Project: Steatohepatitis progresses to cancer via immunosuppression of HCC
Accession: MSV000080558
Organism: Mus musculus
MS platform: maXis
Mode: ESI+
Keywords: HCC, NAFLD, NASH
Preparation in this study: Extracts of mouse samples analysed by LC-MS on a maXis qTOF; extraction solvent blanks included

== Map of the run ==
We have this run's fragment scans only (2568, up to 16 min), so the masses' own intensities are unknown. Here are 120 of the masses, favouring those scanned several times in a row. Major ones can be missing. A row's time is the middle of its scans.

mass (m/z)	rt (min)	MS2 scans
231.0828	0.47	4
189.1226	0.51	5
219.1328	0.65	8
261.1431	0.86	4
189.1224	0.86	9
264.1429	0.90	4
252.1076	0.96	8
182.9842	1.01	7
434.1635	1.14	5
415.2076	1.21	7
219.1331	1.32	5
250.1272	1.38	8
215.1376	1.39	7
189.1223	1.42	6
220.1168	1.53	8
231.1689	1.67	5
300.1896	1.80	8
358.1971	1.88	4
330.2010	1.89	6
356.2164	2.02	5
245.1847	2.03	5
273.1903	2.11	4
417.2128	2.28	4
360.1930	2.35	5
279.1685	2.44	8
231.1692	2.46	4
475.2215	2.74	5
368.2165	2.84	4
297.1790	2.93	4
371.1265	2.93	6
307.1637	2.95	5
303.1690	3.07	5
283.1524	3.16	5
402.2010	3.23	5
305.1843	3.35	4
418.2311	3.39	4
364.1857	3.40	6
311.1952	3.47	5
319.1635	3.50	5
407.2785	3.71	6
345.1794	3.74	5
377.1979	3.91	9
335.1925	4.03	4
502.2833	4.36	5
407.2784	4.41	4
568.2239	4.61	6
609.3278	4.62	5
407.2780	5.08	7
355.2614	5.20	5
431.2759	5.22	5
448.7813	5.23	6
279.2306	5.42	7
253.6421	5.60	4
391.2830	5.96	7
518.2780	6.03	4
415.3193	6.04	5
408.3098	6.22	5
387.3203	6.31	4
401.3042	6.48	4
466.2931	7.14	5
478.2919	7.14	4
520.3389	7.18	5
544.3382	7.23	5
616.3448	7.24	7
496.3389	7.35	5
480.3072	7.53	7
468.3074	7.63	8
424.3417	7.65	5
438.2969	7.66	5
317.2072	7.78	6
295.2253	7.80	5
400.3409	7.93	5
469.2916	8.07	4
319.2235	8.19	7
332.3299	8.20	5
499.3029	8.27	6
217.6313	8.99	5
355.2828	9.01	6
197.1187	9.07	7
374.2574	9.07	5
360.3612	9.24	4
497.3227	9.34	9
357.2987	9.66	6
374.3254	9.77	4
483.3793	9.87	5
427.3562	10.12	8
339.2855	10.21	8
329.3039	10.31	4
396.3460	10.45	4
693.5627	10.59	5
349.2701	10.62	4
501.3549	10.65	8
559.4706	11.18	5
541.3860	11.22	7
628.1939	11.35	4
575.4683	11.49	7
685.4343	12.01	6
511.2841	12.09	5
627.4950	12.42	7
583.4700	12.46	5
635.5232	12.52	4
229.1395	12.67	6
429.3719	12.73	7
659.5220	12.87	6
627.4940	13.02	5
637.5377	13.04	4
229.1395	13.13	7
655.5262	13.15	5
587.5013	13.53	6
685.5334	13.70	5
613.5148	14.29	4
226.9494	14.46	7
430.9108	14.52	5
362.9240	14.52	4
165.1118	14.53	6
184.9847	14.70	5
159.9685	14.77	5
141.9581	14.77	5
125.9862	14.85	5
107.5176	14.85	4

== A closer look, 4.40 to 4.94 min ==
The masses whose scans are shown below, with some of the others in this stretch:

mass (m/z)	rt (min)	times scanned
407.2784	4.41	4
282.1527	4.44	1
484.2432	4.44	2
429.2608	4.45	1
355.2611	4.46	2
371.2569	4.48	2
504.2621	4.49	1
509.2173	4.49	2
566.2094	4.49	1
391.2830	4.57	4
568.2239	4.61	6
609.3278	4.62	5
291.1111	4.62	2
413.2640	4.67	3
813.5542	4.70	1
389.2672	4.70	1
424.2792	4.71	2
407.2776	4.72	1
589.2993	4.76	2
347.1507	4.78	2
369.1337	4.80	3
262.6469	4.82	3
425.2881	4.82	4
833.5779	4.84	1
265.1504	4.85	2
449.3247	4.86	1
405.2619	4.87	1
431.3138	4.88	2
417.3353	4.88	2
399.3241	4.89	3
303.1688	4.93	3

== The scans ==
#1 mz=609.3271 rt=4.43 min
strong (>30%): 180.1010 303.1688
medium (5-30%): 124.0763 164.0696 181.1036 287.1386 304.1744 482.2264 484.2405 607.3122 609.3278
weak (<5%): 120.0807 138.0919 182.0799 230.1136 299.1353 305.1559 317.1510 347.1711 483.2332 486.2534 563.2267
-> Ion C33H45N4O7+, likely [M+H]+ of C33H44N4O7; structure open. Estimated probability 0.84. Class: Tetrapyrroles and derivatives.
Assigned peaks: 124.0763 = C7H10NO+; 164.0696 = C9H10NO2+; 180.1010 = C10H14NO2+; 287.1386 = C16H19N2O3+; 303.1688 = C17H23N2O3+; 482.2264 = C26H32N3O6+; 484.2405 = C26H34N3O6+; 609.3278 = C33H45N4O7+ precursor

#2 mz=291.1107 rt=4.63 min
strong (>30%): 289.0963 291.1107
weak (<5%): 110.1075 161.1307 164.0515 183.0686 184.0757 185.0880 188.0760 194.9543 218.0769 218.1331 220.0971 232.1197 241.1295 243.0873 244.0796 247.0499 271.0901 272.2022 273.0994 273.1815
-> Best ion formula, uncertain: C18H15N2O2+. A better scan would help confirm this.

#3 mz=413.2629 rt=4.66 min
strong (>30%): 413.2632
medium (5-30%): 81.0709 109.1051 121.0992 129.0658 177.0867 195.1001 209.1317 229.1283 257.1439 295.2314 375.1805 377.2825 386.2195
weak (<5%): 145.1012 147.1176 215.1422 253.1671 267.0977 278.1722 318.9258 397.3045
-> Best ion formula, uncertain: C24H38NaO4+. A better scan would help confirm this.

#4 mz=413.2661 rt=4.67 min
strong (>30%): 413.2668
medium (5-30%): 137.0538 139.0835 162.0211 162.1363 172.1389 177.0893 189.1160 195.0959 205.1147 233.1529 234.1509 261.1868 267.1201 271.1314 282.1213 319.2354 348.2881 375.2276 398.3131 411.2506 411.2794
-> Best ion formula, uncertain: C24H38NaO4+. A better scan would help confirm this.

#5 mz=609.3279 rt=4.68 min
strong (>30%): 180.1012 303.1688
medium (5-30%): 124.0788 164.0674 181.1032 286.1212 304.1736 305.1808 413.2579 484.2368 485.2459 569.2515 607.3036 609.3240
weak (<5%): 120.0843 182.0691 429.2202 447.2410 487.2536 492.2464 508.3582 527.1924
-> Ion C33H45N4O7+, likely [M+H]+ of C33H44N4O7; structure open. Estimated probability 0.81. Class: Tetrapyrroles and derivatives.
Assigned peaks: 180.1012 = C10H14NO2+; 286.1212 = C20H16NO+; 303.1688 = C17H23N2O3+; 305.1808 = C12H25N4O5+; 413.2579 = C28H33N2O+; 484.2368 = C30H32N2O4+•; 487.2536 = C25H35N4O6+; 609.3240 = C33H45N4O7+ precursor

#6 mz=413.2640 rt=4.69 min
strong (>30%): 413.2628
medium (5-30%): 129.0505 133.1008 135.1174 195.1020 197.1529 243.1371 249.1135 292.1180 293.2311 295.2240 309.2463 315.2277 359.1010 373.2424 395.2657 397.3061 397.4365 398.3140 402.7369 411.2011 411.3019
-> Best ion formula, uncertain: C24H38NaO4+. A better scan would help confirm this.

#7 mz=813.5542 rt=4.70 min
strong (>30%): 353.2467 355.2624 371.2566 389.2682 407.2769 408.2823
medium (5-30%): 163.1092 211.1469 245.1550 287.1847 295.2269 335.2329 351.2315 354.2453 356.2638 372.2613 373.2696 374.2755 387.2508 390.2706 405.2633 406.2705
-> Composition C48H77O10+; not identified further. Estimated probability 1.00. Class: Steroids and steroid derivatives.
Assigned peaks: 211.1469 = C16H19+; 287.1847 = C15H27O5+; 295.2269 = C18H31O3+; 351.2315 = C24H31O2+; 353.2467 = C24H33O2+; 355.2624 = C24H35O2+; 371.2566 = C24H35O3+; 373.2696 = C24H37O3+; 387.2508 = C24H35O4+; 389.2682 = C24H37O4+; 405.2633 = C24H37O5+; 406.2705 = C24H38O5+•; 407.2769 = C24H39O5+

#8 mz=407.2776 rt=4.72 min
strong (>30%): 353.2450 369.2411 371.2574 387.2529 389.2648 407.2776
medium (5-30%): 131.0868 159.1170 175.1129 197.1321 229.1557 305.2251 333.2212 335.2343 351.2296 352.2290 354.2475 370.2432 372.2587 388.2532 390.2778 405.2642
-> Composition C24H39O5+; not identified further.

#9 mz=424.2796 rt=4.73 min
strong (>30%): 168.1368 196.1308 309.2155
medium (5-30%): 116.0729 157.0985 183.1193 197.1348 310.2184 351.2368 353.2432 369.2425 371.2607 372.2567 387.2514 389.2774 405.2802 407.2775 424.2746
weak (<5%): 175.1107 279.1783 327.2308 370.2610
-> Ion C22H38N3O5+, likely [M+H]+ of C22H37N3O5; structure open. A better scan would help confirm this. Estimated probability 0.90.
Assigned peaks: 168.1368 = C10H18NO+; 309.2155 = C17H29N2O3+; 353.2432 = C19H33N2O4+; 369.2425 = C22H31N3O2+•; 424.2746 = C22H38N3O5+ precursor

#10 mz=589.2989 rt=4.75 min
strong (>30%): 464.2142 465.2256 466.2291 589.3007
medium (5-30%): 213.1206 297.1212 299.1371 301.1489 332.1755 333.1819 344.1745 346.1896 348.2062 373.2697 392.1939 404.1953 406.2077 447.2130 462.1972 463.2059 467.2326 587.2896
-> Ion C33H41N4O6+, likely [M+H]+ of C33H40N4O6; structure open. Estimated probability 0.81. Class: Tetrapyrroles and derivatives.
Structure candidates for C33H40N4O6 [M+H]+, most likely first: C=CC1=C(C)C(CC2=NC(=Cc3[nH]c(CC4NC(=O)C(C)=C4CC)c(C)c3CCC(=O)O)C(CCC(=O)O)=C2C)NC1=O, p=0.38; CCC1=C(C)C(=O)N=C1C=c1[nH]c(=Cc2[nH]c(CC3NC(=O)C(CC)=C3C)c(C)c2CCC(=O)O)c(CCC(=O)O)c1C, p=0.05; CCC1=C(C)C(C=c2[nH]c(=Cc3[nH]c(CC4NC(=O)C(C)=C4CC)c(C)c3CCC(=O)O)c(CCC(=O)O)c2C)=NC1=O, p=0.04; CCC1=C(C)C(=CC2=NC(=Cc3[nH]c(CC4NC(=O)C(C)=C4CC)c(C)c3CCC(=O)O)C(CCC(=O)O)=C2C)NC1=O (in silico), p=0.03; something else, p=0.50
Assigned peaks: 297.1212 = C17H17N2O3+; 299.1371 = C17H19N2O3+; 301.1489 = C12H21N4O5+; 332.1755 = C21H22N3O+; 344.1745 = C22H22N3O+; 346.1896 = C22H24N3O+; 348.2062 = C22H26N3O+; 392.1939 = C23H26N3O3+; 404.1953 = C24H26N3O3+; 406.2077 = C21H30N2O6+•; 447.2130 = C28H31O5+; 462.1972 = C26H28N3O5+; 463.2059 = C26H29N3O5+•; 464.2142 = C26H30N3O5+; 465.2256 = C28H33O6+; 466.2291 = C26H32N3O5+; 589.3007 = C33H41N4O6+ precursor

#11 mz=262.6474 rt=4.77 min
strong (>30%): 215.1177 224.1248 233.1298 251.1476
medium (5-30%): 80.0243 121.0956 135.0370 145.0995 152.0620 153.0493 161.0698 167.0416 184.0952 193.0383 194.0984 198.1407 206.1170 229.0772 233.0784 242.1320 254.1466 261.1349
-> Not annotated.

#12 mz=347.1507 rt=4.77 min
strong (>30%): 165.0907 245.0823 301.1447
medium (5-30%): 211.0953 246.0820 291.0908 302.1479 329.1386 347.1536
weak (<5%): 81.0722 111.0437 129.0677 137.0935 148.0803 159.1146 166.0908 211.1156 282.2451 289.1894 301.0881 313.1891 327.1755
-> Ion C16H27O6S+, likely [M+H]+ of C16H26O6S; structure open. Estimated probability 0.80.
Assigned peaks: 165.0907 = C10H13O2+; 211.0953 = C11H15O4+; 245.0823 = C11H17O4S+; 291.0908 = C12H19O6S+; 301.1447 = C15H25O4S+; 329.1386 = C16H25O5S+; 347.1536 = C16H27O6S+ precursor

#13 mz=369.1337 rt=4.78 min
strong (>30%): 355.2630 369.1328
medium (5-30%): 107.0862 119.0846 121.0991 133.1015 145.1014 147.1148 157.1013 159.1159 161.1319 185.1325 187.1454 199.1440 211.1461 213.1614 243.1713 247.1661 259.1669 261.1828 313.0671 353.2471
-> Comes out with scan 12, and together they fit one molecule, C16H26O6S, as [M+H]+ there and [M+Na]+ here. So this ion is probably C16H26NaO6S+.
Assigned peaks: 107.0862 = C8H11+; 119.0846 = C9H11+; 133.1015 = C10H13+; 145.1014 = C11H13+; 157.1013 = C12H13+; 159.1159 = C12H15+; 161.1319 = C12H17+; 185.1325 = C14H17+; 243.1713 = C15H24NaO+; 247.1661 = C14H24NaO2+; 259.1669 = C15H24NaO2+; 261.1828 = C15H26NaO2+; 369.1328 = C16H26NaO6S+ precursor

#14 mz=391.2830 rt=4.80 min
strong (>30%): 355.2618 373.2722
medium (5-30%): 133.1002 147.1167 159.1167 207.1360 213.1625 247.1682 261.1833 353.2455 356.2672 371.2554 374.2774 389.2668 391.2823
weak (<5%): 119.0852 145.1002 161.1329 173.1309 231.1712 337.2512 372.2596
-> Composition C24H39O4+; not identified further. Estimated probability 1.00. Class: Steroids and steroid derivatives.
Structure candidates, most likely first: 3beta-Hydroxy-11-oxo-5beta-cholan-24-oic Acid, CC(CCC(=O)O)C1CCC2C3CCC4CC(O)CCC4(C)C3C(=O)CC12C as [M+H]+, p=0.06; cholic acid, CC(CCC(=O)O)C1CCC2C3C(O)CC4CC(O)CCC4(C)C3CC(O)C12C as [M+H-H2O]+, p=0.04; 3a,7k-chenodeoxy-cholic-acid, CC(CCC(=O)O)C1CCC2C3C(=O)CC4CC(O)CCC4(C)C3CCC12C as [M+H]+, p=0.04; something else, p=0.86
Assigned peaks: 119.0852 = C9H11+; 133.1002 = C10H13+; 145.1002 = C11H13+; 147.1167 = C11H15+; 159.1167 = C12H15+; 161.1329 = C12H17+; 173.1309 = C13H17+; 207.1360 = C13H19O2+; 213.1625 = C16H21+; 247.1682 = C16H23O2+; 261.1833 = C17H25O2+; 337.2512 = C24H33O+; 355.2618 = C24H35O2+; 373.2722 = C24H37O3+; 391.2823 = C24H39O4+ precursor

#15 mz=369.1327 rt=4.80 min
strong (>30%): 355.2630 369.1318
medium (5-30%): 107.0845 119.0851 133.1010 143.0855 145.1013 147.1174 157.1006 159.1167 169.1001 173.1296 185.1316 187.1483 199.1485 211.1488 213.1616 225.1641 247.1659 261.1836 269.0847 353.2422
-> Appears at about the same time as scan 12, and together they fit one molecule, C16H26O6S, as [M+H]+ there and [M+Na]+ here. The ion is then C16H26NaO6S+.
Assigned peaks: 107.0845 = C8H11+; 119.0851 = C9H11+; 133.1010 = C10H13+; 143.0855 = C11H11+; 145.1013 = C11H13+; 147.1174 = C11H15+; 157.1006 = C12H13+; 159.1167 = C12H15+; 169.1001 = C13H13+; 185.1316 = C14H17+; 187.1483 = C14H19+; 199.1485 = C15H19+; 247.1659 = C14H24NaO2+; 261.1836 = C15H26NaO2+; 269.0847 = C13H17O4S+; 369.1318 = C16H26NaO6S+ precursor

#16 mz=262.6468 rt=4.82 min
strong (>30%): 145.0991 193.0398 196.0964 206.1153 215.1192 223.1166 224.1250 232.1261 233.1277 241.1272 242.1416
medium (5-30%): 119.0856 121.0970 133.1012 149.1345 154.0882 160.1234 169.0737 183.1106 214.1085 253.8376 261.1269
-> No annotation.

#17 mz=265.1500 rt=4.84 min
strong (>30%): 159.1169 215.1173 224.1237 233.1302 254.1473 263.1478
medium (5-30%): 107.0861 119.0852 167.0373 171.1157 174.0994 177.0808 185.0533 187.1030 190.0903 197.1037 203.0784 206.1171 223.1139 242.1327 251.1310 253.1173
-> Losses from the precursor: C6H6 to 187.1030.

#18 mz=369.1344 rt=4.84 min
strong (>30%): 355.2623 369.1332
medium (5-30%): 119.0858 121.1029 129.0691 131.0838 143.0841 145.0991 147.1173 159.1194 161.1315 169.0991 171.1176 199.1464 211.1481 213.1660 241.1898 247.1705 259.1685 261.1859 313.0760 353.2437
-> Comes out with scan 12, and together they fit one molecule, C16H26O6S, as [M+H]+ there and [M+Na]+ here. The ion is then C16H26NaO6S+.

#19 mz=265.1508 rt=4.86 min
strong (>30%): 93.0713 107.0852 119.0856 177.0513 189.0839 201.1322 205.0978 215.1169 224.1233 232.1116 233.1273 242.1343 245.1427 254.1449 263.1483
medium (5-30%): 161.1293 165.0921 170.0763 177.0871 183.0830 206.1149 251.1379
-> Small ions: 107.0852 C8H11+.

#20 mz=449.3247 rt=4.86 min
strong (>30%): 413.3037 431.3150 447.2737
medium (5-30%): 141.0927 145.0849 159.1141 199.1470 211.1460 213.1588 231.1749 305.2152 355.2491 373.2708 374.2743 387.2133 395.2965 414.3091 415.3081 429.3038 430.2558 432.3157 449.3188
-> Ion C27H45O5+, likely [M+H]+ of C27H44O5; structure open. Estimated probability 0.78.
Assigned peaks: 145.0849 = C7H13O3+; 199.1470 = C15H19+; 211.1460 = C16H19+; 231.1749 = C16H23O+; 355.2491 = C20H35O5+; 373.2708 = C24H37O3+; 413.3037 = C27H41O3+; 431.3150 = C27H43O4+

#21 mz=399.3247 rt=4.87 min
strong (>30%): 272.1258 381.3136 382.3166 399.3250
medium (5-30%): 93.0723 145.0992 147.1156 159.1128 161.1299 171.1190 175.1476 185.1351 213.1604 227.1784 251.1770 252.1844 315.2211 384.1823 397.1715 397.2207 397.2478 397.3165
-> Composition C27H43O2+; not identified further.

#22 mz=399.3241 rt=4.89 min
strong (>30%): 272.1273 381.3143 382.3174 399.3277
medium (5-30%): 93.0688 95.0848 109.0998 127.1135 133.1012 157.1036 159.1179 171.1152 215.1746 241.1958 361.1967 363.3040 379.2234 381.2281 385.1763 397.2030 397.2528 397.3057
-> Composition C27H43O2+; not identified further.

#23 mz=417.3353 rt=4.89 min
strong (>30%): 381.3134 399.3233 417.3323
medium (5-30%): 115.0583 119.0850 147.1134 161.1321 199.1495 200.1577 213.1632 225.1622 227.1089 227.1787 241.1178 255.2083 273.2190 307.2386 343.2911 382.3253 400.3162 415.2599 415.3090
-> Composition C27H45O3+; not identified further.

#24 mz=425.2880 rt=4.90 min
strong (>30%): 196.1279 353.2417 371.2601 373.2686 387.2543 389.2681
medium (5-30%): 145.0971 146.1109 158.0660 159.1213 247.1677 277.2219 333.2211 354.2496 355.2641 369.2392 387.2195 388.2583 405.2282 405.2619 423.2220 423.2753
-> Best ion formula, uncertain: C24H41O6+. Much of the strong signal is not assigned to this ion.

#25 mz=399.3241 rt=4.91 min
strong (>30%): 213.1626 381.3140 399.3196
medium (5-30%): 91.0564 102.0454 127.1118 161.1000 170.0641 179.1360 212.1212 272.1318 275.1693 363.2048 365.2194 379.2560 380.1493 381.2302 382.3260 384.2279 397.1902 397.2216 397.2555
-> Tentative formulas, best first: C27H43O2+, score 0.48. Losses from the precursor: H2O to 381.3140.

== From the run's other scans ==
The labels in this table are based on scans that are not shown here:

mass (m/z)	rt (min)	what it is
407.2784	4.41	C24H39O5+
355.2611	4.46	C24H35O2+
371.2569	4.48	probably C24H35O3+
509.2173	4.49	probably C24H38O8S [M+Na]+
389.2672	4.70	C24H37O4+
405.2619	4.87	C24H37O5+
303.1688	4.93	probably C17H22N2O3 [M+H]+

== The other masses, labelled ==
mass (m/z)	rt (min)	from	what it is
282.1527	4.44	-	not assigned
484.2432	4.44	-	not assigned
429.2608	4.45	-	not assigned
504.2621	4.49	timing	probably [M+NH4]+ of the molecule that gives 509.2173 (C24H38O8S)
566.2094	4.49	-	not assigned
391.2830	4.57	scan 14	C24H39O4+
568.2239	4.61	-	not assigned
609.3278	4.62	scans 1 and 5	probably C33H44N4O7 [M+H]+
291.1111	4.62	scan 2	tentatively C18H15N2O2+
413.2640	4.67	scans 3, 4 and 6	tentatively C24H38NaO4+
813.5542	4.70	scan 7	C48H77O10+
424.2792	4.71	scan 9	probably C22H37N3O5 [M+H]+
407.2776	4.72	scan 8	probably C24H39O5+
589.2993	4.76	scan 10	probably C33H40N4O6 [M+H]+
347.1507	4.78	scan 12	probably C16H26O6S [M+H]+
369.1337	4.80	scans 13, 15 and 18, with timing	probably [M+Na]+ of the molecule that gives 347.1507 (C16H26O6S)
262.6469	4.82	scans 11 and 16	not assigned
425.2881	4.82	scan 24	tentatively C24H41O6+ (the spectrum may be mixed)
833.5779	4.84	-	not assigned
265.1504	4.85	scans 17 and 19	not assigned
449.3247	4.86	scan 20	probably C27H44O5 [M+H]+
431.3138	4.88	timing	probably [M+H-H2O]+ of the molecule that gives 449.3247 (C27H44O5)
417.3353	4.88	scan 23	probably C27H45O3+
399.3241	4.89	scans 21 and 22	probably C27H43O2+

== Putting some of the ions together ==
- At 4.49 min, 2 masses probably come from one molecule, C24H38O8S: 509.2173 [M+Na]+ and 504.2621 [M+NH4]+.
- At 4.78 min, 2 masses probably come from one molecule, C16H26O6S: 347.1507 [M+H]+ and 369.1337 [M+Na]+.
- At 4.86 min, 2 masses probably come from one molecule, C27H44O5: 449.3247 [M+H]+ and 431.3138 [M+H-H2O]+.